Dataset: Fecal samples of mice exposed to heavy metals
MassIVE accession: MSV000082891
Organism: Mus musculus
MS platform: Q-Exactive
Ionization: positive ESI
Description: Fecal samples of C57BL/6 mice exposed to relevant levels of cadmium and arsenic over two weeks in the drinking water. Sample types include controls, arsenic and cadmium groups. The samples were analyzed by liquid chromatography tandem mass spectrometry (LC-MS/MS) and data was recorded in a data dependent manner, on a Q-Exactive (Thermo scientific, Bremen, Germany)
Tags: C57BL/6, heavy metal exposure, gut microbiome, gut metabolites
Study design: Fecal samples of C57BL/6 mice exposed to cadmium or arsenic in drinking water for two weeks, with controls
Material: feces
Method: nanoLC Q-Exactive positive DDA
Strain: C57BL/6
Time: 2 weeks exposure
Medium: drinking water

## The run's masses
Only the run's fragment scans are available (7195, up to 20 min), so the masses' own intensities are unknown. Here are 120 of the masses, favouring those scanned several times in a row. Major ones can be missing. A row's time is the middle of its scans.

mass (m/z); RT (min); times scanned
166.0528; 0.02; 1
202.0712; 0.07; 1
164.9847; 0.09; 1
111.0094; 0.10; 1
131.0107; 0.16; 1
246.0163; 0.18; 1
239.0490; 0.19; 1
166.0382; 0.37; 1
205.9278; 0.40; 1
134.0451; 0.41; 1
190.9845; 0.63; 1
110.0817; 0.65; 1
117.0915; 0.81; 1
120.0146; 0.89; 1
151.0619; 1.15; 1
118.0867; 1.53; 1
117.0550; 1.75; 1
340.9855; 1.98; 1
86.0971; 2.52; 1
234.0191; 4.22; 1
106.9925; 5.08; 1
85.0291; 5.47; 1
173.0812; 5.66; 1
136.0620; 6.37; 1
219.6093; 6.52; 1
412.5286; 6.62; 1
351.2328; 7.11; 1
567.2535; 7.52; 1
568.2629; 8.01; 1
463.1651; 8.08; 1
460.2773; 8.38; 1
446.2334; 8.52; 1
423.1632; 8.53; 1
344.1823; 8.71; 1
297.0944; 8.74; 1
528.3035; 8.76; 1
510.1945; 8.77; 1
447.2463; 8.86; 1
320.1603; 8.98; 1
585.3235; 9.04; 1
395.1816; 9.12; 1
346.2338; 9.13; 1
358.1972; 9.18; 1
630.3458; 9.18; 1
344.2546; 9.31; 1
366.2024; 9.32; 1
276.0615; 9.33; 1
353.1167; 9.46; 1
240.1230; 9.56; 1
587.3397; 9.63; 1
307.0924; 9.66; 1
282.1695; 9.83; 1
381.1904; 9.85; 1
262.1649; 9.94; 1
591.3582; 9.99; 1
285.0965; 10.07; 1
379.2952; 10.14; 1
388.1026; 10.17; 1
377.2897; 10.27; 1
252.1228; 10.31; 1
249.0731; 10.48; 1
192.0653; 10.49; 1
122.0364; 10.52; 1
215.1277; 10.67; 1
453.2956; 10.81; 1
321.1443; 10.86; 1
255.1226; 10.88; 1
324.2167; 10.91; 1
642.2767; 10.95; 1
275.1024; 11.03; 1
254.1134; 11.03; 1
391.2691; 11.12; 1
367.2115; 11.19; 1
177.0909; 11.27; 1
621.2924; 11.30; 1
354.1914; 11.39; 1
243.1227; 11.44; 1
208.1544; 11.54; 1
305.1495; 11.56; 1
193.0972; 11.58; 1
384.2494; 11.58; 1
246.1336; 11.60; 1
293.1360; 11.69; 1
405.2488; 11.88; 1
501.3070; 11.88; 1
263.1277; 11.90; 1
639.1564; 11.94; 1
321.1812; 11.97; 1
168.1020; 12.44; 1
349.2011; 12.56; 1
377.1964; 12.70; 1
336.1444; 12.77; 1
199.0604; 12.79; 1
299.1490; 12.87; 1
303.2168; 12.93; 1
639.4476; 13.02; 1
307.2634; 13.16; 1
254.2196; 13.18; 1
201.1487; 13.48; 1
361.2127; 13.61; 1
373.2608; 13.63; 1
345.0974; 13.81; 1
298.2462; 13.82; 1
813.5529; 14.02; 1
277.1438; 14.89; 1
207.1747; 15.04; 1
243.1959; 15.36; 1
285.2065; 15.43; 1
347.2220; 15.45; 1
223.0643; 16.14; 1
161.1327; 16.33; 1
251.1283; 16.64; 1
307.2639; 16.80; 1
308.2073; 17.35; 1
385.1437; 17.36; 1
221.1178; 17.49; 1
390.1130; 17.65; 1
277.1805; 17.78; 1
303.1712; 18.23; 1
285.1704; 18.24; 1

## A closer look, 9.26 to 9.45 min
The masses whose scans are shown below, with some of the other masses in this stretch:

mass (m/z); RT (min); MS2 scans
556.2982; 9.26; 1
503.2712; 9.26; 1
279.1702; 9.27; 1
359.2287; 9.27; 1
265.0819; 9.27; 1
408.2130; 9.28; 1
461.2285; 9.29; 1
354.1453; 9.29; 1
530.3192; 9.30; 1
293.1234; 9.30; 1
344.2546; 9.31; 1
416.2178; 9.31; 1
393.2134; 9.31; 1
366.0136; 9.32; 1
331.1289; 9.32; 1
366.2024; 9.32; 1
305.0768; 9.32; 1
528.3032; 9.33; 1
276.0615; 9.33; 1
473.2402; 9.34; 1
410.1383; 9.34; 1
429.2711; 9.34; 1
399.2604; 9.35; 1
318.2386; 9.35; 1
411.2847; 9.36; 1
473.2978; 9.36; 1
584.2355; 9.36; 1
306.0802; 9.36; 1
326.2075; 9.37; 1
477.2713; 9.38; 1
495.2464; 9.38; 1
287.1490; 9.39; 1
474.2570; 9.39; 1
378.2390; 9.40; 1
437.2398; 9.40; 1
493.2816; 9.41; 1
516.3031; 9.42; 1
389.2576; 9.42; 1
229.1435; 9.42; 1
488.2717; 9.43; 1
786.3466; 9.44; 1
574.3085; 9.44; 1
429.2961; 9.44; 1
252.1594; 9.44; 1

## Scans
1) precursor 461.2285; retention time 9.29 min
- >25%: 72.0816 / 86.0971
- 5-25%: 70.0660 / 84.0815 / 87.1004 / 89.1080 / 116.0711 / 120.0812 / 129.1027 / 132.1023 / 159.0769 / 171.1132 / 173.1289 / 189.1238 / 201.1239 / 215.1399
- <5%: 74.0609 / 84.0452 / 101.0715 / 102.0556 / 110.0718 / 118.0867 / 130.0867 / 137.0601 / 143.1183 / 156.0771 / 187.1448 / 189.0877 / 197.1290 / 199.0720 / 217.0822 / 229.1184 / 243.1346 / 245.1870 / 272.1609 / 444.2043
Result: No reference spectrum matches. Candidate ion formulas, none certain: C24H33N2O7+ 0.54. Under C24H33N2O7+: assigned product ions: 229.1184 C10H17N2O4+, 217.0822 C8H13N2O5+, 215.1399 C10H19N2O3+, 201.1239 C9H17N2O3+, 189.1238 C8H17N2O3+, 187.1448 C9H19N2O2+, 173.1289 C8H17N2O2+, 171.1132 C8H15N2O2+, 159.0769 C6H11N2O3+, 137.0601 C8H9O2+, 132.1023 C6H14NO2+, 129.1027 C6H13N2O+, 120.0812 C8H10N+, 116.0711 C5H10NO2+, 89.1080 C4H13N2+, 86.0971 C5H12N+, 84.0815 C5H10N+, 74.0609 C3H8NO+, 72.0816 C4H10N+, 70.0660 C4H8N+.

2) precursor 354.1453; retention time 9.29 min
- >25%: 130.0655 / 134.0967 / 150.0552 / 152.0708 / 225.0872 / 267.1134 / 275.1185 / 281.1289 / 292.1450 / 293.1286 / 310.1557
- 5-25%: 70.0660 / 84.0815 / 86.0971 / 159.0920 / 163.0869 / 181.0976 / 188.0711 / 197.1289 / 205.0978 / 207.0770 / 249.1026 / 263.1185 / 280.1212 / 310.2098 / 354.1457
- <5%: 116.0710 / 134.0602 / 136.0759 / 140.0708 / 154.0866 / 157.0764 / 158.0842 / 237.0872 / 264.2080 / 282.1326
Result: Ion C19H20N3O4+, likely [M+H]+ of C19H19N3O4; structure open.
Peak formulas, by exact mass: m/z 70.0660 C4H8N+; m/z 84.0815 C5H10N+; m/z 86.0971 C5H12N+; m/z 116.0710 C5H10NO2+; m/z 130.0655 C9H8N+; m/z 134.0602 C8H8NO+; m/z 134.0967 C9H12N+; m/z 150.0552 C8H8NO2+; m/z 152.0708 C8H10NO2+; m/z 154.0866 C8H12NO2+; m/z 157.0764 C10H9N2+; m/z 159.0920 C10H11N2+; m/z 163.0869 C9H11N2O+; m/z 181.0976 C9H13N2O2+; m/z 188.0711 C11H10NO2+; m/z 205.0978 C11H13N2O2+; m/z 207.0770 C10H11N2O3+; m/z 225.0872 C10H13N2O4+; m/z 237.0872 C11H13N2O4+; m/z 249.1026 C16H13N2O+; m/z 263.1185 C17H15N2O+ (loss of C2H5NO3); m/z 267.1134 C16H15N2O2+ (loss of C3H5NO2); m/z 275.1185 C18H15N2O+ (loss of CH5NO3); m/z 281.1289 C17H17N2O2+ (loss of C2H3NO2); m/z 292.1450 C18H18N3O+ (loss of CH2O3); m/z 293.1286 C18H17N2O2+ (loss of CH3NO2); m/z 310.1557 C18H20N3O2+ (loss of CO2); m/z 354.1457 precursor
Candidates for C19H19N3O4 [M+H]+, with the chance of each: Cc1ncc(CO)c(C2NC(C(=O)O)Cc3c2[nH]c2ccccc32)c1O, p=0.46; Cc1ncc(CO)c(C=NC(Cc2c[nH]c3ccccc23)C(=O)O)c1O, p=0.09; O=C(O)C1=CC(=CC=NC(Cc2c[nH]c3ccccc23)C(=O)O)CCN1, p=0.03; not listed, p=0.42

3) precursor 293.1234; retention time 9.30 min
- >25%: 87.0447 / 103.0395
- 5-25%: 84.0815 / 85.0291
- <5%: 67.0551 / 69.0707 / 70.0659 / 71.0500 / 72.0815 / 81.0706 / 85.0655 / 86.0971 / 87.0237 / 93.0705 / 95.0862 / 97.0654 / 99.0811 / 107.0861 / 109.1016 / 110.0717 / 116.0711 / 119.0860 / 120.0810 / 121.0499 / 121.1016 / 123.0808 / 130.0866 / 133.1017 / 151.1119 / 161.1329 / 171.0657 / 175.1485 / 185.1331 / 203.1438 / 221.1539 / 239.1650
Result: Tentative composition C12H21O8+.
Peak formulas, by exact mass: m/z 85.0291 C4H5O2+; m/z 87.0447 C4H7O2+; m/z 103.0395 C4H7O3+

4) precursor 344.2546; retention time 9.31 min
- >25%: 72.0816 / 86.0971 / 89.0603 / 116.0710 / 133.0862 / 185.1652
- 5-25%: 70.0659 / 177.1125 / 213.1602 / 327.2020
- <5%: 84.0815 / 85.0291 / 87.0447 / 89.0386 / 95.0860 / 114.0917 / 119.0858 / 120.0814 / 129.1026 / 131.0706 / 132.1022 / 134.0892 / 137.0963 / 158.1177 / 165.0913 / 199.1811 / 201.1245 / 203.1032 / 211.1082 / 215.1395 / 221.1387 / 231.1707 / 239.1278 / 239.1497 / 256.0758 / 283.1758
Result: [M+H]+ of C17H33N3O4; a weak lead is Val-Leu-Ile, CCC(C)C(NC(=O)C(CC(C)C)NC(=O)C(N)C(C)C)C(=O)O or something close to it.
Peak formulas, by exact mass: m/z 70.0659 C4H8N+; m/z 72.0816 C4H10N+; m/z 86.0971 C5H12N+; m/z 116.0710 C5H10NO2+; m/z 185.1652 C10H21N2O+; m/z 213.1602 C11H21N2O2+

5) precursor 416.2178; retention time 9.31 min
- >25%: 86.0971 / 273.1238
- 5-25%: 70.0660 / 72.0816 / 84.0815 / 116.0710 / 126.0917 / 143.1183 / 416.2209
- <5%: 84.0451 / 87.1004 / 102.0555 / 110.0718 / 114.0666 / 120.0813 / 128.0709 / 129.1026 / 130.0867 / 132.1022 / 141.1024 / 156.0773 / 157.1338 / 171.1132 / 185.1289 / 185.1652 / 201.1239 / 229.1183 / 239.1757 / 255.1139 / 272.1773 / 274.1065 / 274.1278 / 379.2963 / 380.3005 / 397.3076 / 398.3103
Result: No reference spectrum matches. Candidate ion formulas, none certain: C22H30N3O5+ 0.28. By mass alone: 116.0710 C5H10NO2+, 86.0971 C5H12N+, 84.0815 C5H10N+, 72.0816 C4H10N+, 70.0660 C4H8N+. Often a marker: 86.0971 (leucine or isoleucine immonium); isomers are possible.

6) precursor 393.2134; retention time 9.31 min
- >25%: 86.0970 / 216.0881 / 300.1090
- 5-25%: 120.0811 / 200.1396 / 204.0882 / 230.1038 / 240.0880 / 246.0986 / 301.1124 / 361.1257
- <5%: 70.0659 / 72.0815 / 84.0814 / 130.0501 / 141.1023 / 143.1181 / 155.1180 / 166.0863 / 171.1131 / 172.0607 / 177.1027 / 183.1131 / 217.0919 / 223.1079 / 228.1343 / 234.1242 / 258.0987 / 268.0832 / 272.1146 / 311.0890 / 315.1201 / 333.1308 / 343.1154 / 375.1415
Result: Composition C19H29N4O5+; not identified further.
Peak formulas, by exact mass: m/z 86.0970 C5H12N+; m/z 120.0811 C8H10N+; m/z 166.0863 C9H12NO2+; m/z 183.1131 C9H15N2O2+; m/z 200.1396 C9H18N3O2+; m/z 204.0882 C8H14NO5+; m/z 216.0881 C9H14NO5+; m/z 230.1038 C10H16NO5+; m/z 240.0880 C11H14NO5+

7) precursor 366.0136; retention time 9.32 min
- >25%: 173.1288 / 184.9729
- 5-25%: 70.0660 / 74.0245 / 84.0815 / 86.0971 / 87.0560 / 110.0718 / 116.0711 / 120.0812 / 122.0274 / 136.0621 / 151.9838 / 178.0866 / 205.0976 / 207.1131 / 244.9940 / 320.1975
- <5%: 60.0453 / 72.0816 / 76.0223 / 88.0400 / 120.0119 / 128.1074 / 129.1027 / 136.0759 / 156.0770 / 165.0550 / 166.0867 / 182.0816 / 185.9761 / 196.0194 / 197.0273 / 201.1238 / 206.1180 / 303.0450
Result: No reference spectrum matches. No confident formula. By mass alone: 120.0812 C8H10N+, 116.0711 C5H10NO2+, 87.0560 C3H7N2O+, 86.0971 C5H12N+, 84.0815 C5H10N+, 74.0245 C2H4NO2+, 70.0660 C4H8N+. Often a marker: 86.0971 (leucine or isoleucine immonium); isomers are possible.

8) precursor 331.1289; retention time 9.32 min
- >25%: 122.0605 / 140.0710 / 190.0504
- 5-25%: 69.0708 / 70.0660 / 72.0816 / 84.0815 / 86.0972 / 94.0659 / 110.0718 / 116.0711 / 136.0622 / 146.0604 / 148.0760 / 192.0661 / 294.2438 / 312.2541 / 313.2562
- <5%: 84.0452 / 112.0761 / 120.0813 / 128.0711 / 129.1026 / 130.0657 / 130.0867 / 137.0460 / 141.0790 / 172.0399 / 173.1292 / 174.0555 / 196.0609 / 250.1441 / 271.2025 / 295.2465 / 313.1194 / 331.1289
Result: Tentative composition C17H19N2O5+.
Peak formulas, by exact mass: m/z 69.0708 C5H9+; m/z 70.0660 C4H8N+; m/z 72.0816 C4H10N+; m/z 84.0815 C5H10N+; m/z 86.0972 C5H12N+; m/z 94.0659 C6H8N+; m/z 116.0711 C5H10NO2+; m/z 120.0813 C8H10N+; m/z 122.0605 C7H8NO+; m/z 140.0710 C7H10NO2+; m/z 146.0604 C9H8NO+; m/z 148.0760 C9H10NO+; m/z 190.0504 C10H8NO3+; m/z 192.0661 C10H10NO3+; m/z 331.1289 precursor

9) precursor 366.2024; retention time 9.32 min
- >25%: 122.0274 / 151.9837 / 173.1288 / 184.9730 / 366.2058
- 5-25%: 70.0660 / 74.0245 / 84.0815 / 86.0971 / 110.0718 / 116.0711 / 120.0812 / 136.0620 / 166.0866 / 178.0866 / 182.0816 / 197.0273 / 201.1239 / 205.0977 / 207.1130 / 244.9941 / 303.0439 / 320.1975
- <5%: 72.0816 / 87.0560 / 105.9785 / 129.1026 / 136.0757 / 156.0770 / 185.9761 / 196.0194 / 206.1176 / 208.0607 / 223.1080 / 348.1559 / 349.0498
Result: Composition C18H28N3O5+; not identified further.
Peak formulas, by exact mass: m/z 70.0660 C4H8N+; m/z 74.0245 C2H4NO2+; m/z 84.0815 C5H10N+; m/z 86.0971 C5H12N+; m/z 87.0560 C3H7N2O+; m/z 110.0718 C5H8N3+; m/z 116.0711 C5H10NO2+; m/z 120.0812 C8H10N+; m/z 136.0620 C4H10NO4+; m/z 166.0866 C9H12NO2+; m/z 173.1288 C8H17N2O2+; m/z 178.0866 C10H12NO2+; m/z 182.0816 C9H12NO3+; m/z 201.1239 C9H17N2O3+; m/z 205.0977 C11H13N2O2+; m/z 207.1130 C11H15N2O2+; m/z 208.0607 C10H10NO4+; m/z 320.1975 C17H26N3O3+ (loss of CH2O2); m/z 366.2058 precursor

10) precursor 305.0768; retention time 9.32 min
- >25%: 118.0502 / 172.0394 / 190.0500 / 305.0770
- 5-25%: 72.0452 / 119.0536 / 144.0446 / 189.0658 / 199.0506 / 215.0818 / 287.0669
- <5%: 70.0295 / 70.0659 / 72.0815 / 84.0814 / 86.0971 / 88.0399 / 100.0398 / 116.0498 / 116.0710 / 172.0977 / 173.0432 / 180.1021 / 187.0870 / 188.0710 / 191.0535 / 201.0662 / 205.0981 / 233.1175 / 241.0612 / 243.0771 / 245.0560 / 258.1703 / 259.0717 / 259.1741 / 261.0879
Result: Ion C14H13N2O6+, likely [M+H]+ of C14H12N2O6; structure open. Likely class: Carboxylic acids and derivatives.
Peak formulas, by exact mass: m/z 72.0452 C3H6NO+; m/z 116.0498 C8H6N+; m/z 118.0502 C4H8NO3+; m/z 144.0446 C9H6NO+; m/z 172.0394 C10H6NO2+; m/z 189.0658 C10H9N2O2+; m/z 190.0500 C10H8NO3+; m/z 199.0506 C11H7N2O2+; m/z 215.0818 C12H11N2O2+ (loss of C2H2O4); m/z 241.0612 C13H9N2O3+ (loss of CH2O2 + H2O); m/z 259.0717 C13H11N2O4+ (loss of CH2O2); m/z 287.0669 C14H11N2O5+ (loss of H2O); m/z 305.0770 precursor
Candidates for C14H12N2O6 [M+H]+, with the chance of each: 2-(2-oxo-1,2-dihydroquinoline-4-carboxamido)succinic acid, O=C(O)CC(NC(=O)c1cc(O)nc2ccccc12)C(=O)O, p=0.17; not listed, p=0.83

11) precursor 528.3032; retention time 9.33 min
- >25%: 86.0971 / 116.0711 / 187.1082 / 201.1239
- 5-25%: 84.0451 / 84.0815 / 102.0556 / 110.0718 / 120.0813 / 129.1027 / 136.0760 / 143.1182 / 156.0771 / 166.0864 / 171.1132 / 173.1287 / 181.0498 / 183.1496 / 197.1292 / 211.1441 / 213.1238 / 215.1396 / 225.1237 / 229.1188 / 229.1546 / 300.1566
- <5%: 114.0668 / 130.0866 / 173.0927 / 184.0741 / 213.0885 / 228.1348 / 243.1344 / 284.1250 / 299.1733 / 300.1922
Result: Ion C24H42N5O8+, likely [M+H]+ of C24H41N5O8; structure open.
Peak formulas, by exact mass: m/z 84.0451 C4H6NO+; m/z 84.0815 C5H10N+; m/z 86.0971 C5H12N+; m/z 102.0556 C4H8NO2+; m/z 110.0718 C5H8N3+; m/z 114.0668 C4H8N3O+; m/z 116.0711 C5H10NO2+; m/z 120.0813 C8H10N+; m/z 129.1027 C6H13N2O+; m/z 130.0866 C6H12NO2+; m/z 136.0760 C8H10NO+; m/z 143.1182 C7H15N2O+; m/z 156.0771 C6H10N3O2+; m/z 166.0864 C9H12NO2+; m/z 171.1132 C8H15N2O2+; m/z 173.0927 C7H13N2O3+; m/z 173.1287 C8H17N2O2+; m/z 181.0498 C9H9O4+; m/z 183.1496 C10H19N2O+; m/z 187.1082 C8H15N2O3+; m/z 197.1292 C10H17N2O2+; m/z 201.1239 C9H17N2O3+; m/z 211.1441 C11H19N2O2+; m/z 213.0885 C9H13N2O4+; m/z 213.1238 C10H17N2O3+; m/z 215.1396 C10H19N2O3+; m/z 225.1237 C11H17N2O3+; m/z 228.1348 C10H18N3O3+; m/z 229.1188 C10H17N2O4+; m/z 284.1250 C12H18N3O5+; m/z 300.1566 C13H22N3O5+; m/z 300.1922 C14H26N3O4+

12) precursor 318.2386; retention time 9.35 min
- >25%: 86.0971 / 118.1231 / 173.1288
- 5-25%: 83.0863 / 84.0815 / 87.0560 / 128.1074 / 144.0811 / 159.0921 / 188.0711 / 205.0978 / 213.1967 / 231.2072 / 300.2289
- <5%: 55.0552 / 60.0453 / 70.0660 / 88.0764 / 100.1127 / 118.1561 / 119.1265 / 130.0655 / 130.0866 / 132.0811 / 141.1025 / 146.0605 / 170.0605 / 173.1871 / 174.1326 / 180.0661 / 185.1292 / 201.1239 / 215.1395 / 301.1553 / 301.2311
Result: Ion C15H32N3O4+, likely [M+H]+ of C15H31N3O4; structure open.
Peak formulas, by exact mass: m/z 60.0453 C2H6NO+; m/z 83.0863 C6H11+; m/z 84.0815 C5H10N+; m/z 86.0971 C5H12N+; m/z 87.0560 C3H7N2O+; m/z 100.1127 C6H14N+; m/z 118.1231 C6H16NO+; m/z 128.1074 C7H14NO+; m/z 144.0811 C10H10N+; m/z 159.0921 C10H11N2+; m/z 173.1288 C8H17N2O2+; m/z 201.1239 C9H17N2O3+; m/z 213.1967 C12H25N2O+; m/z 215.1395 C10H19N2O3+; m/z 231.2072 C12H27N2O2+ (loss of C3H5NO2); m/z 300.2289 C15H30N3O3+ (loss of H2O)

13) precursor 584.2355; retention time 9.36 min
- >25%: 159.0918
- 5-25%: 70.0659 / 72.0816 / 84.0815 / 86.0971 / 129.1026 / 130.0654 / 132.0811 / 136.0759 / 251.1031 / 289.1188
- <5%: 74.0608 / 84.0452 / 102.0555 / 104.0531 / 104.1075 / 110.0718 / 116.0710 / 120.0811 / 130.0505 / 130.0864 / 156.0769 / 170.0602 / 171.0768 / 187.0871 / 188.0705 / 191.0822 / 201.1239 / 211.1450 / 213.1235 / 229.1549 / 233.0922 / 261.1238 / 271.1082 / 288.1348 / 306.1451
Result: Tentative composition C28H34N5O9+. Likely class: Polypeptides.
Peak formulas, by exact mass: m/z 70.0659 C4H8N+; m/z 72.0816 C4H10N+; m/z 84.0815 C5H10N+; m/z 86.0971 C5H12N+; m/z 110.0718 C5H8N3+; m/z 116.0710 C5H10NO2+; m/z 120.0811 C8H10N+; m/z 129.1026 C6H13N2O+; m/z 130.0654 C9H8N+; m/z 132.0811 C9H10N+; m/z 136.0759 C8H10NO+; m/z 159.0918 C10H11N2+; m/z 251.1031 C12H15N2O4+; m/z 289.1188 C15H17N2O4+

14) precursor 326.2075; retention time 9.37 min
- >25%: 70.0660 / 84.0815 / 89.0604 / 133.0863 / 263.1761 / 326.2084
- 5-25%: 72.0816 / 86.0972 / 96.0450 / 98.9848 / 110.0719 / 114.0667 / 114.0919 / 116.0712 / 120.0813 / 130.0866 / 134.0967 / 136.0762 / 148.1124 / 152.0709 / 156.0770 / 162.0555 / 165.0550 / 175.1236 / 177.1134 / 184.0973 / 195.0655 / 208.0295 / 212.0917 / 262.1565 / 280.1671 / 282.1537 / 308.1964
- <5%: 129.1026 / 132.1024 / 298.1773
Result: Level 4: C16H28N3O4+.
Peak formulas, by exact mass: m/z 70.0660 C4H8N+; m/z 72.0816 C4H10N+; m/z 84.0815 C5H10N+; m/z 86.0972 C5H12N+; m/z 96.0450 C5H6NO+; m/z 110.0719 C5H8N3+; m/z 114.0667 C4H8N3O+; m/z 114.0919 C6H12NO+; m/z 116.0712 C5H10NO2+; m/z 120.0813 C8H10N+; m/z 129.1026 C6H13N2O+; m/z 130.0866 C6H12NO2+; m/z 132.1024 C6H14NO2+; m/z 134.0967 C9H12N+; m/z 136.0762 C8H10NO+; m/z 148.1124 C10H14N+; m/z 152.0709 C8H10NO2+; m/z 156.0770 C6H10N3O2+; m/z 162.0555 C9H8NO2+; m/z 165.0550 C9H9O3+; m/z 175.1236 C11H15N2+; m/z 184.0973 C9H14NO3+; m/z 195.0655 C10H11O4+; m/z 212.0917 C10H14NO4+; m/z 262.1565 C14H20N3O2+; m/z 263.1761 C15H23N2O2+ (loss of CH5NO2); m/z 280.1671 C14H22N3O3+ (loss of C2H6O); m/z 308.1964 C16H26N3O3+ (loss of H2O); m/z 326.2084 precursor

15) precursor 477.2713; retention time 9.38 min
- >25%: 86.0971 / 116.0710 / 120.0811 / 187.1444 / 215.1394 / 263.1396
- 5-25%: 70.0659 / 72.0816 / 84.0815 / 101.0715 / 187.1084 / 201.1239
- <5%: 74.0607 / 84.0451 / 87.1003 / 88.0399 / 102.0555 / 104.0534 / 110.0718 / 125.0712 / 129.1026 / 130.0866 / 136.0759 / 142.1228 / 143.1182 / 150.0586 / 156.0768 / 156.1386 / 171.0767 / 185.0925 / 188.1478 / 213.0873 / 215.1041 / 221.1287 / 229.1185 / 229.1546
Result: Ion C24H37N4O6+, likely [M+H]+ of C24H36N4O6; structure open.
Peak formulas, by exact mass: m/z 70.0659 C4H8N+; m/z 72.0816 C4H10N+; m/z 84.0815 C5H10N+; m/z 86.0971 C5H12N+; m/z 101.0715 C4H9N2O+; m/z 116.0710 C5H10NO2+; m/z 120.0811 C8H10N+; m/z 156.1386 C9H18NO+; m/z 185.0925 C8H13N2O3+; m/z 187.1084 C8H15N2O3+; m/z 187.1444 C9H19N2O2+; m/z 201.1239 C9H17N2O3+; m/z 215.1394 C10H19N2O3+; m/z 263.1396 C14H19N2O3+
Candidates for C24H36N4O6 [M+H]+, with the chance of each: CCC(C)C(NC(=O)C(N)C(C)O)C(=O)NC(Cc1ccccc1)C(=O)N1CCCC1C(=O)O (in silico), p=0.19; CC(C)CC(NC(=O)C(N)C(C)O)C(=O)NC(Cc1ccccc1)C(=O)N1CCCC1C(=O)O (in silico), p=0.03; not listed, p=0.78

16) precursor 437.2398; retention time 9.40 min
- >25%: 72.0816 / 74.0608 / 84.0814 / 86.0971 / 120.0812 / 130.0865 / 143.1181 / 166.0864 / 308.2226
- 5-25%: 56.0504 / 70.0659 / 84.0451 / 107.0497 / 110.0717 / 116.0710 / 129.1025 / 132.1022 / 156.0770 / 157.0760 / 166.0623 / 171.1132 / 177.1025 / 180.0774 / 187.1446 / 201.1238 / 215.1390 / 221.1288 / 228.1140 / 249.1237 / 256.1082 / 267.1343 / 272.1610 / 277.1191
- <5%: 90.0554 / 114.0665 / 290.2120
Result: Ion C21H33N4O6+, likely [M+H]+ of C21H32N4O6; structure open. Likely class: Polypeptides. A better scan would help confirm this.
Peak formulas, by exact mass: m/z 56.0504 C3H6N+; m/z 70.0659 C4H8N+; m/z 72.0816 C4H10N+; m/z 74.0608 C3H8NO+; m/z 84.0451 C4H6NO+; m/z 84.0814 C5H10N+; m/z 86.0971 C5H12N+; m/z 90.0554 C3H8NO2+; m/z 107.0497 C7H7O+; m/z 110.0717 C5H8N3+; m/z 114.0665 C4H8N3O+; m/z 116.0710 C5H10NO2+; m/z 120.0812 C8H10N+; m/z 129.1025 C6H13N2O+; m/z 130.0865 C6H12NO2+; m/z 132.1022 C6H14NO2+; m/z 143.1181 C7H15N2O+; m/z 156.0770 C6H10N3O2+; m/z 157.0760 C10H9N2+; m/z 166.0623 C7H8N3O2+; m/z 166.0864 C9H12NO2+; m/z 171.1132 C8H15N2O2+; m/z 177.1025 C10H13N2O+; m/z 180.0774 C8H10N3O2+; m/z 187.1446 C9H19N2O2+; m/z 201.1238 C9H17N2O3+; m/z 215.1390 C10H19N2O3+; m/z 221.1288 C12H17N2O2+; m/z 228.1140 C13H14N3O+; m/z 249.1237 C13H17N2O3+; m/z 267.1343 C13H19N2O4+; m/z 272.1610 C12H22N3O4+; m/z 277.1191 C14H17N2O4+; m/z 290.2120 C18H28NO2+; m/z 308.2226 C18H30NO3+

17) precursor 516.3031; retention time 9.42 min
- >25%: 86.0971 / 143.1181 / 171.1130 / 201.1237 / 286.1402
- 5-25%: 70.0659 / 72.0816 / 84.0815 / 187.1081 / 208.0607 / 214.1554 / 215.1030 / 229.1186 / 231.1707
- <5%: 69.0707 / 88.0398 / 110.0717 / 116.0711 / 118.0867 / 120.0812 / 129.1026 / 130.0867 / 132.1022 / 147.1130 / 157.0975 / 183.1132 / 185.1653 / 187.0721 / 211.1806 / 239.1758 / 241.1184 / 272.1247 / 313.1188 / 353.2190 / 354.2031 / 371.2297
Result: Ion C23H42N5O8+, likely [M+H]+ of C23H41N5O8; structure open.
Peak formulas, by exact mass: m/z 70.0659 C4H8N+; m/z 72.0816 C4H10N+; m/z 84.0815 C5H10N+; m/z 86.0971 C5H12N+; m/z 130.0867 C6H12NO2+; m/z 143.1181 C7H15N2O+; m/z 171.1130 C8H15N2O2+; m/z 187.1081 C8H15N2O3+; m/z 201.1237 C9H17N2O3+; m/z 208.0607 C10H10NO4+; m/z 214.1554 C10H20N3O2+; m/z 215.1030 C9H15N2O4+; m/z 229.1186 C10H17N2O4+; m/z 231.1707 C11H23N2O3+; m/z 286.1402 C12H20N3O5+

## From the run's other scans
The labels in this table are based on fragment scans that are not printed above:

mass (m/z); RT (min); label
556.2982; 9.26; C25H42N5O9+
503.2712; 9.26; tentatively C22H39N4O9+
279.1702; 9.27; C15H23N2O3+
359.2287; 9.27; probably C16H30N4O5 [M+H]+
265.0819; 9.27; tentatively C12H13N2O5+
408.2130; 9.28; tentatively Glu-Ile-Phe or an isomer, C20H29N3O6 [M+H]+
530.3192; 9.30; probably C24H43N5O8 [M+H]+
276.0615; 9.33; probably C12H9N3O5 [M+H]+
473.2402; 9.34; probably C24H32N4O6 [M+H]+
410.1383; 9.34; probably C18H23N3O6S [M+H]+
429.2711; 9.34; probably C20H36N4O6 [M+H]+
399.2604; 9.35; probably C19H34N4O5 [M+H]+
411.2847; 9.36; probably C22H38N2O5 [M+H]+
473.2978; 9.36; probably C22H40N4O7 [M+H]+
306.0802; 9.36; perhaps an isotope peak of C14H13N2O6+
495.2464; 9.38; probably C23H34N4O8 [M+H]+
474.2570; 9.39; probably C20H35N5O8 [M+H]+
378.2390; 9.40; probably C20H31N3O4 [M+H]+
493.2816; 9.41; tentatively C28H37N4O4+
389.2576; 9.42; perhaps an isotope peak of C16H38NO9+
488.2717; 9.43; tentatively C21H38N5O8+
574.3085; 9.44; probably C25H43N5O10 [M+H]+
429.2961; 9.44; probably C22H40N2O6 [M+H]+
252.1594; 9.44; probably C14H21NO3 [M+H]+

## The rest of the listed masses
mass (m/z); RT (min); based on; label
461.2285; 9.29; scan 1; unassigned
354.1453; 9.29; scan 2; probably C19H19N3O4 [M+H]+
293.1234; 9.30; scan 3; tentatively C12H21O8+
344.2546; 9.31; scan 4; tentatively Val-Leu-Ile or an isomer, C17H33N3O4 [M+H]+
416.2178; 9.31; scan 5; unassigned
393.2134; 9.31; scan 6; C19H29N4O5+
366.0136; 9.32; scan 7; unassigned
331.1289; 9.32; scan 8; tentatively C17H19N2O5+
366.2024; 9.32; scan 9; C18H28N3O5+
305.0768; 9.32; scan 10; probably C14H12N2O6 [M+H]+
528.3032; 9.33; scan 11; probably C24H41N5O8 [M+H]+
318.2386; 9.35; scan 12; probably C15H31N3O4 [M+H]+
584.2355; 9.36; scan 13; tentatively C28H34N5O9+
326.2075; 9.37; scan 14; C16H28N3O4+
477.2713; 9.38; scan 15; probably C24H36N4O6 [M+H]+
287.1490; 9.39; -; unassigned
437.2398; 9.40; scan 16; probably C21H32N4O6 [M+H]+
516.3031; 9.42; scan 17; probably C23H41N5O8 [M+H]+
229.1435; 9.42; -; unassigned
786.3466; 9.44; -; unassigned